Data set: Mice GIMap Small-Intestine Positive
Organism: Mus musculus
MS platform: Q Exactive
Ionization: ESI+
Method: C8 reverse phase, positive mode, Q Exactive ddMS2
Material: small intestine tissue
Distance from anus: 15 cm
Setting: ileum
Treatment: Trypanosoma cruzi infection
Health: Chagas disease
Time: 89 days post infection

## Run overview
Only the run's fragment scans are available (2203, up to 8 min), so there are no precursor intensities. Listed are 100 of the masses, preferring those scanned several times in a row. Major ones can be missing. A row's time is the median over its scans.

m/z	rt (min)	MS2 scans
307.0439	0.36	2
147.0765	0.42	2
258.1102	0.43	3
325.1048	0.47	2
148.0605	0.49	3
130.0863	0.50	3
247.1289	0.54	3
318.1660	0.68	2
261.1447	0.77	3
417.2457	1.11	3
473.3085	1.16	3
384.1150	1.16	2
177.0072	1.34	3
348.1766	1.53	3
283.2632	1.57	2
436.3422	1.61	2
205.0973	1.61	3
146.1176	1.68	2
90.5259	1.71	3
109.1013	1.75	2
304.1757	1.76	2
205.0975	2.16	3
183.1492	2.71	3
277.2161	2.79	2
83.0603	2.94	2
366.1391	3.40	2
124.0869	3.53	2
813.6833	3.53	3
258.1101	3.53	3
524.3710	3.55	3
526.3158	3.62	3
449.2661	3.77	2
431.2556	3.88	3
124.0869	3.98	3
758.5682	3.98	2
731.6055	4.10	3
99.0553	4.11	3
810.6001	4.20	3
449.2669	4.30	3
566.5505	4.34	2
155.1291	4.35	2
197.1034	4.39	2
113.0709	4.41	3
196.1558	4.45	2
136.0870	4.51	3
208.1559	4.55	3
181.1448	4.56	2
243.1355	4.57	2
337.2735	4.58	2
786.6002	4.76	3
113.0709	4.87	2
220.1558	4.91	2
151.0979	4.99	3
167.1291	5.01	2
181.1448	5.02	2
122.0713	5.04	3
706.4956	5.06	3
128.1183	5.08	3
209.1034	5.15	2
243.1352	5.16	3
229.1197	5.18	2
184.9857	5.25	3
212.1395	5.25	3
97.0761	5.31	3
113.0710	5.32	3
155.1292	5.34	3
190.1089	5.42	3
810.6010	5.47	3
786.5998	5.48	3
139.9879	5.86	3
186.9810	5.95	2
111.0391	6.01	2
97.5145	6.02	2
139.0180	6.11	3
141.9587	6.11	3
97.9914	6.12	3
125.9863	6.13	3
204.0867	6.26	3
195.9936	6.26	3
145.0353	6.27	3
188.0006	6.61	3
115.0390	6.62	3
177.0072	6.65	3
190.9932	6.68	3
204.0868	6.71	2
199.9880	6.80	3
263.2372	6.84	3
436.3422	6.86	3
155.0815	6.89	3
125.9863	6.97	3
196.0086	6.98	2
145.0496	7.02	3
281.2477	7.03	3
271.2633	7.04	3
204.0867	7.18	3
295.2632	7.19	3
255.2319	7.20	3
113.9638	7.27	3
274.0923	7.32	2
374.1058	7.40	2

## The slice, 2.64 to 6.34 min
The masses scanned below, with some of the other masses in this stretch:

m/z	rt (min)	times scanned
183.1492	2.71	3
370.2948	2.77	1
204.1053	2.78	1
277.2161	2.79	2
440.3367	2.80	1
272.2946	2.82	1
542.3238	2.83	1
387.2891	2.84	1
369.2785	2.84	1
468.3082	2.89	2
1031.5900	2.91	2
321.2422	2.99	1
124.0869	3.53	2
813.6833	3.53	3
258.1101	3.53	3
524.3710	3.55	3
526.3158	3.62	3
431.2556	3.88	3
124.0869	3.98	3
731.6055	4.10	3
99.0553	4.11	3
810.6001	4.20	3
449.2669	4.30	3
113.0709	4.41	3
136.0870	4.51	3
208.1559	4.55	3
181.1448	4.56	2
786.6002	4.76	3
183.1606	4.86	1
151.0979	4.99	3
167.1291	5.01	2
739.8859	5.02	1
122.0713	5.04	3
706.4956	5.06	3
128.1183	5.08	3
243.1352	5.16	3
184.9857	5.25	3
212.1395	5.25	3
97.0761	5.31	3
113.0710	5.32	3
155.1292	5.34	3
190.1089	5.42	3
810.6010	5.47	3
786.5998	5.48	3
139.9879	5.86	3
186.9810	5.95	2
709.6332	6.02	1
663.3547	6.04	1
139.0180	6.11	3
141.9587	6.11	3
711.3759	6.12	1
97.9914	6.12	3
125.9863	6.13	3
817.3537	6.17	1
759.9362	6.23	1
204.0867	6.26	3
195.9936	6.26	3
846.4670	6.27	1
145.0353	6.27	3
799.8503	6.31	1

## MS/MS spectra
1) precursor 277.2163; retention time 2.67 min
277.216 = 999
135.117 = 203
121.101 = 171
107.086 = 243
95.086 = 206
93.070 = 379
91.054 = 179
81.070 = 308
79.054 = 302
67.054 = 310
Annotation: Formula only (level 4): ion C18H29O2+; adduct uncertain.
Assigned peaks: m/z 277.216 precursor | m/z 135.117 C10H15+ (loss of C8H14O2) | m/z 121.101 C9H13+ (loss of C9H16O2) | m/z 107.086 C8H11+ (loss of C10H18O2) | m/z 95.086 C7H11+ (loss of C11H18O2) | m/z 93.070 C7H9+ (loss of C11H20O2) | m/z 91.054 C7H7+ (loss of C11H22O2) | m/z 81.070 C6H9+ (loss of C12H20O2) | m/z 79.054 C6H7+ (loss of C12H22O2) | m/z 67.054 C5H7+

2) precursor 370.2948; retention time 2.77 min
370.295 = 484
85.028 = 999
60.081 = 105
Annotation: Fragments are those of a acylcarnitine. Mass fits CAR 14:1, C21H39NO4, as [M+H]+. The chain is known only by its carbons and double bonds.
Assigned peaks: m/z 370.295 precursor | m/z 85.028 C4H5O2+ | m/z 60.081 C3H10N+

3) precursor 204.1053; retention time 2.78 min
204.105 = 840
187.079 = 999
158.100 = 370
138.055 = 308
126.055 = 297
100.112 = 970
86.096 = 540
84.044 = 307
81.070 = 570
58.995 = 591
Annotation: Ion C9H18NO2S+, likely [M+H]+ of C9H17NO2S; structure open. (p = 0.97).
Assigned peaks: m/z 204.105 precursor | m/z 187.079 C9H15O2S+ (loss of NH3) | m/z 158.100 C8H16NS+ (loss of CH2O2) | m/z 126.055 C6H8NO2+ | m/z 100.112 C6H14N+ (loss of C3H4O2S) | m/z 86.096 C5H12N+ (loss of C4H6O2S) | m/z 84.044 C4H6NO+ (loss of C5H12OS) | m/z 81.070 C6H9+ (loss of C3H9NO2S) | m/z 58.995 C2H3S+ (loss of C7H15NO2)
Possible structures for C9H17NO2S [M+H]+ (probability): 2-pentyl-1,3-thiazolidine-4-carboxylic acid, CCCCCC1NC(C(=O)O)CS1: 37% | 2-pentan-2-yl-1,3-thiazolidine-4-carboxylic acid, CCCC(C)C1NC(C(=O)O)CS1: 6% | CC(C)CCC1NC(C(=O)O)CS1 (in silico): 3% | not listed: 54%

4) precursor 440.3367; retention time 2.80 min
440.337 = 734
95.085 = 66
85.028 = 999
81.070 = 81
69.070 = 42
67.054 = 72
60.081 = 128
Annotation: Fragments are those of a acylcarnitine. Mass fits CAR 18:2;O, C25H45NO5, as [M+H]+. The places of the oxygens and of any double bond are not determined.
Assigned peaks: m/z 440.337 precursor | m/z 95.085 C7H11+ | m/z 85.028 C4H5O2+ | m/z 81.070 C6H9+ | m/z 69.070 C5H9+ | m/z 67.054 C5H7+ | m/z 60.081 C3H10N+

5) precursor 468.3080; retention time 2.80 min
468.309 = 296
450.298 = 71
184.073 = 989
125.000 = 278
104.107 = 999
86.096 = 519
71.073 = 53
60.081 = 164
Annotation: lysophosphatidylcholine; LPC 14:0; C22H46NO7P; [M+H]+.
Assigned peaks: m/z 468.309 precursor | m/z 450.298 C22H45NO6P+ (loss of H2O) | m/z 184.073 C5H15NO4P+ | m/z 125.000 C2H6O4P+ | m/z 104.107 C5H14NO+ | m/z 86.096 C5H12N+ | m/z 60.081 C3H10N+

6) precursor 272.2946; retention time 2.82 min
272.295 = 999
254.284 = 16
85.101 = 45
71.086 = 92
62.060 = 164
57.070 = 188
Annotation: Ion C17H38NO+, likely [M+H]+ of C17H37NO; structure open. (p = 0.99).
Assigned peaks: m/z 272.295 precursor | m/z 254.284 C17H36N+ (loss of H2O) | m/z 85.101 C6H13+ (loss of C11H25NO) | m/z 71.086 C5H11+ | m/z 62.060 C2H8NO+ | m/z 57.070 C4H9+
Possible structures for C17H37NO [M+H]+ (probability): CCCCCCCCCCCCCC(C)NCCO (in silico): 12% | 2-pentadecoxyethanamine, CCCCCCCCCCCCCCCOCCN: 10% | not listed: 78%

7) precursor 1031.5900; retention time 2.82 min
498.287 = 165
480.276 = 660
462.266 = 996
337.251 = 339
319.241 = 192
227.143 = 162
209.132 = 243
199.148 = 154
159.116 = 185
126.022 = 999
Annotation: The ion is C52H91N2O14S2+. (p = 1.00).
Assigned peaks: m/z 227.143 C16H19O+ | m/z 199.148 C15H19+ | m/z 159.116 C12H15+ | m/z 126.022 C2H8NO3S+

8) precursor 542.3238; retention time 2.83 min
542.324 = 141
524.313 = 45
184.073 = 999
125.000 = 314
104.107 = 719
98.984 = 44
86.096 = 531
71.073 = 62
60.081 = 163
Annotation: lysophosphatidylcholine; LPC 20:5; C28H48NO7P; [M+H]+.
Assigned peaks: m/z 542.324 precursor | m/z 524.313 C28H47NO6P+ (loss of H2O) | m/z 184.073 C5H15NO4P+ | m/z 125.000 C2H6O4P+ | m/z 104.107 C5H14NO+ | m/z 98.984 H4O4P+ | m/z 86.096 C5H12N+ | m/z 60.081 C3H10N+

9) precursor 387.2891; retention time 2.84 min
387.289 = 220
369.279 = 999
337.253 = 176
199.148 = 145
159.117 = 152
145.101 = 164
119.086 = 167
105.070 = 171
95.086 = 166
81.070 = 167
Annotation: The ion is C25H39O3+. (p = 1.00).
Assigned peaks: m/z 387.289 precursor | m/z 369.279 C25H37O2+ (loss of H2O) | m/z 337.253 C24H33O+ | m/z 199.148 C15H19+ (loss of C10H20O3) | m/z 159.117 C12H15+ | m/z 145.101 C11H13+ | m/z 119.086 C9H11+ | m/z 105.070 C8H9+ | m/z 95.086 C7H11+ | m/z 81.070 C6H9+

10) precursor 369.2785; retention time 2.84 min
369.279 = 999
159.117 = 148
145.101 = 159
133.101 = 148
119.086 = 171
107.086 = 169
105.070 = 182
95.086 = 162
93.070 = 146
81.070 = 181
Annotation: The ion is C25H37O2+. (p = 0.99).
Assigned peaks: m/z 369.279 precursor | m/z 159.117 C12H15+ | m/z 145.101 C11H13+ | m/z 133.101 C10H13+ | m/z 119.086 C9H11+ | m/z 107.086 C8H11+ | m/z 105.070 C8H9+ | m/z 95.086 C7H11+ | m/z 93.070 C7H9+ | m/z 81.070 C6H9+

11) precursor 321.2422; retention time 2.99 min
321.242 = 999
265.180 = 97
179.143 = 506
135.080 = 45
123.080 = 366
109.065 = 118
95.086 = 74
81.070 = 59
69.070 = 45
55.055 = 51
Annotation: A weak lead: FA 20:4;O, C20H32O3, [M+H]+. (p = 0.52).
Assigned peaks: m/z 321.242 precursor | m/z 265.180 C16H25O3+ (loss of C4H8) | m/z 179.143 C12H19O+ (loss of C8H14O2) | m/z 135.080 C9H11O+ (loss of C11H22O2) | m/z 123.080 C8H11O+ (loss of C12H22O2) | m/z 109.065 C7H9O+ | m/z 95.086 C7H11+ | m/z 81.070 C6H9+ | m/z 69.070 C5H9+ | m/z 55.055 C4H7+

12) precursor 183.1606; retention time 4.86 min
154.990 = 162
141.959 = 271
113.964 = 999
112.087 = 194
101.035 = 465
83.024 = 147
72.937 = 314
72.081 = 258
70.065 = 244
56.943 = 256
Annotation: Best ion formula, uncertain: C9H19N4+. Some main peaks are unassigned, so the spectrum may be mixed.

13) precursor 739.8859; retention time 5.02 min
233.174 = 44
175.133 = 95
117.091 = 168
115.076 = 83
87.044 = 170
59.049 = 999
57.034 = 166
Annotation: Small ions: 117.091 C6H13O2+, 115.076 C6H11O2+, 87.044 C4H7O2+, 59.049 C3H7O+, 57.034 C3H5O+. No confident formula. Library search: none.

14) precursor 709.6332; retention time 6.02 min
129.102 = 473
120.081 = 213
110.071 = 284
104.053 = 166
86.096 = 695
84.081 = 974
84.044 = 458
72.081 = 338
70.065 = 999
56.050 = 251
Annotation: Small ions: 129.102 C6H13N2O+, 120.081 C8H10N+, 110.071 C5H8N3+, 86.096 C5H12N+, 84.081 C5H10N+, 84.044 C4H6NO+, 72.081 C4H10N+, 70.065 C4H8N+, 56.050 C3H6N+. No confident formula. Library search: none.

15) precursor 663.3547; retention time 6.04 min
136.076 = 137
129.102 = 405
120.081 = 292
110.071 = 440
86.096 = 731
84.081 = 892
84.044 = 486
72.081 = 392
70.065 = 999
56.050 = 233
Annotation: Small ions: 136.076 C8H10NO+, 129.102 C6H13N2O+, 120.081 C8H10N+, 110.071 C5H8N3+, 86.096 C5H12N+, 84.081 C5H10N+, 84.044 C4H6NO+, 72.081 C4H10N+, 70.065 C4H8N+, 56.050 C3H6N+. No confident formula. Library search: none.

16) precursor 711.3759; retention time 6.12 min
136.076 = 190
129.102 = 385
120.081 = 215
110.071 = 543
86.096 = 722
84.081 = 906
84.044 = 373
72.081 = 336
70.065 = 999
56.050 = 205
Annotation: Small ions: 136.076 C8H10NO+, 129.102 C6H13N2O+, 120.081 C8H10N+, 110.071 C5H8N3+, 86.096 C5H12N+, 84.081 C5H10N+, 84.044 C4H6NO+, 72.081 C4H10N+, 70.065 C4H8N+, 56.050 C3H6N+. No confident formula. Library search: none.

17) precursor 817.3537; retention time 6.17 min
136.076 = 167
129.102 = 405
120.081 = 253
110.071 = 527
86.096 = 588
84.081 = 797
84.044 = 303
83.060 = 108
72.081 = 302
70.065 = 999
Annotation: Small ions: 136.076 C8H10NO+, 129.102 C6H13N2O+, 120.081 C8H10N+, 110.071 C5H8N3+, 86.096 C5H12N+, 84.081 C5H10N+, 84.044 C4H6NO+, 83.060 C4H7N2+, 72.081 C4H10N+, 70.065 C4H8N+. No confident formula. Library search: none.

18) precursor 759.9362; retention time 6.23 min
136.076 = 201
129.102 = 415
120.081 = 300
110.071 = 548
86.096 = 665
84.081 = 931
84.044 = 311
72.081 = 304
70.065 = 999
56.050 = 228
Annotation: Small ions: 136.076 C8H10NO+, 129.102 C6H13N2O+, 120.081 C8H10N+, 110.071 C5H8N3+, 86.096 C5H12N+, 84.081 C5H10N+, 84.044 C4H6NO+, 72.081 C4H10N+, 70.065 C4H8N+, 56.050 C3H6N+. No confident formula. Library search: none.

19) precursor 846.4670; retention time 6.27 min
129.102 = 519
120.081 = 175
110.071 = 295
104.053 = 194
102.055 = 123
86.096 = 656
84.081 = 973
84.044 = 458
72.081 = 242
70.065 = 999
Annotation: Small ions: 129.102 C6H13N2O+, 120.081 C8H10N+, 110.071 C5H8N3+, 102.055 C4H8NO2+, 86.096 C5H12N+, 84.081 C5H10N+, 84.044 C4H6NO+, 72.081 C4H10N+, 70.065 C4H8N+. No confident formula. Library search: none.

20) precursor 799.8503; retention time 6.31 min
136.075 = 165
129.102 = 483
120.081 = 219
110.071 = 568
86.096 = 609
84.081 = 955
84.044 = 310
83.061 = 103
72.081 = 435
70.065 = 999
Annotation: Small ions: 136.075 C8H10NO+, 129.102 C6H13N2O+, 120.081 C8H10N+, 110.071 C5H8N3+, 86.096 C5H12N+, 84.081 C5H10N+, 84.044 C4H6NO+, 83.061 C4H7N2+, 72.081 C4H10N+, 70.065 C4H8N+. No confident formula. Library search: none.

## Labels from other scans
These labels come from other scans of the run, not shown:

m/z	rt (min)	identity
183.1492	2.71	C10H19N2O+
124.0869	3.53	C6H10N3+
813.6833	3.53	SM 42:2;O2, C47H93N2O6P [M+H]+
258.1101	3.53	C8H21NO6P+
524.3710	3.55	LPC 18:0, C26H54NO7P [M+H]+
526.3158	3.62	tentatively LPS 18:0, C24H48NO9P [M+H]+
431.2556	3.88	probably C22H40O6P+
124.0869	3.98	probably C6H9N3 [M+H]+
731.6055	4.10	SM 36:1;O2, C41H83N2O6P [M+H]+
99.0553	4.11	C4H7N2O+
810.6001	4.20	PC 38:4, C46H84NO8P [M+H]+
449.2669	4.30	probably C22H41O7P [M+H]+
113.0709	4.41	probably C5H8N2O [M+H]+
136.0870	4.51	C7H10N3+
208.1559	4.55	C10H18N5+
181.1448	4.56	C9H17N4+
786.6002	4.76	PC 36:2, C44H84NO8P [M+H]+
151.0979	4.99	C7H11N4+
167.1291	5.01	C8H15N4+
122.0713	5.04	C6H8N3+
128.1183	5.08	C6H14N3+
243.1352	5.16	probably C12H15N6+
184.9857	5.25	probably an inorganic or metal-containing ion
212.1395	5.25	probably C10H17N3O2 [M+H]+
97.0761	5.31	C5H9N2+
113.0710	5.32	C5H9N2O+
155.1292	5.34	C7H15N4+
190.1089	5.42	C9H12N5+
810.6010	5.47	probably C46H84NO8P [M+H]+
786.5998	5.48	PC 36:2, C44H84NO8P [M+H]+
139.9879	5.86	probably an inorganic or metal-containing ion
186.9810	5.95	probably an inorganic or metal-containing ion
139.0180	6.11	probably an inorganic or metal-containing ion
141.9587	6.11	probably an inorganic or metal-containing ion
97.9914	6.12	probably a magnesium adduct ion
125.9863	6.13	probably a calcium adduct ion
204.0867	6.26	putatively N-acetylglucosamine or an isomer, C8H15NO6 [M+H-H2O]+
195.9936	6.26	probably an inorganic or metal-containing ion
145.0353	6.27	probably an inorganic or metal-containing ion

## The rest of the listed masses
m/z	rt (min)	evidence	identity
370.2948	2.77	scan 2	CAR 14:1, C21H39NO4 [M+H]+
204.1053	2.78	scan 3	probably C9H17NO2S [M+H]+
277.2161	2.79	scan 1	C18H29O2+
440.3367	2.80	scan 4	CAR 18:2;O, C25H45NO5 [M+H]+
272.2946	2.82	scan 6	probably C17H37NO [M+H]+
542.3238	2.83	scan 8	LPC 20:5, C28H48NO7P [M+H]+
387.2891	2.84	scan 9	C25H39O3+
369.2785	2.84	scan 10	C25H37O2+
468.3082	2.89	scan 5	LPC 14:0, C22H46NO7P [M+H]+
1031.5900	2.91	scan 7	C52H91N2O14S2+
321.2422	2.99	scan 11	tentatively FA 20:4;O, C20H32O3 [M+H]+
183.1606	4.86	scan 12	tentatively C9H19N4+ (the spectrum may be mixed)
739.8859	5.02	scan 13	unassigned
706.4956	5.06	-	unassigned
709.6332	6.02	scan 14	unassigned
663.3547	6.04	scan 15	unassigned
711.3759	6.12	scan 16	unassigned
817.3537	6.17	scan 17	unassigned
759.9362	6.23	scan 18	unassigned
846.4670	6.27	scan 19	unassigned
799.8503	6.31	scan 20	unassigned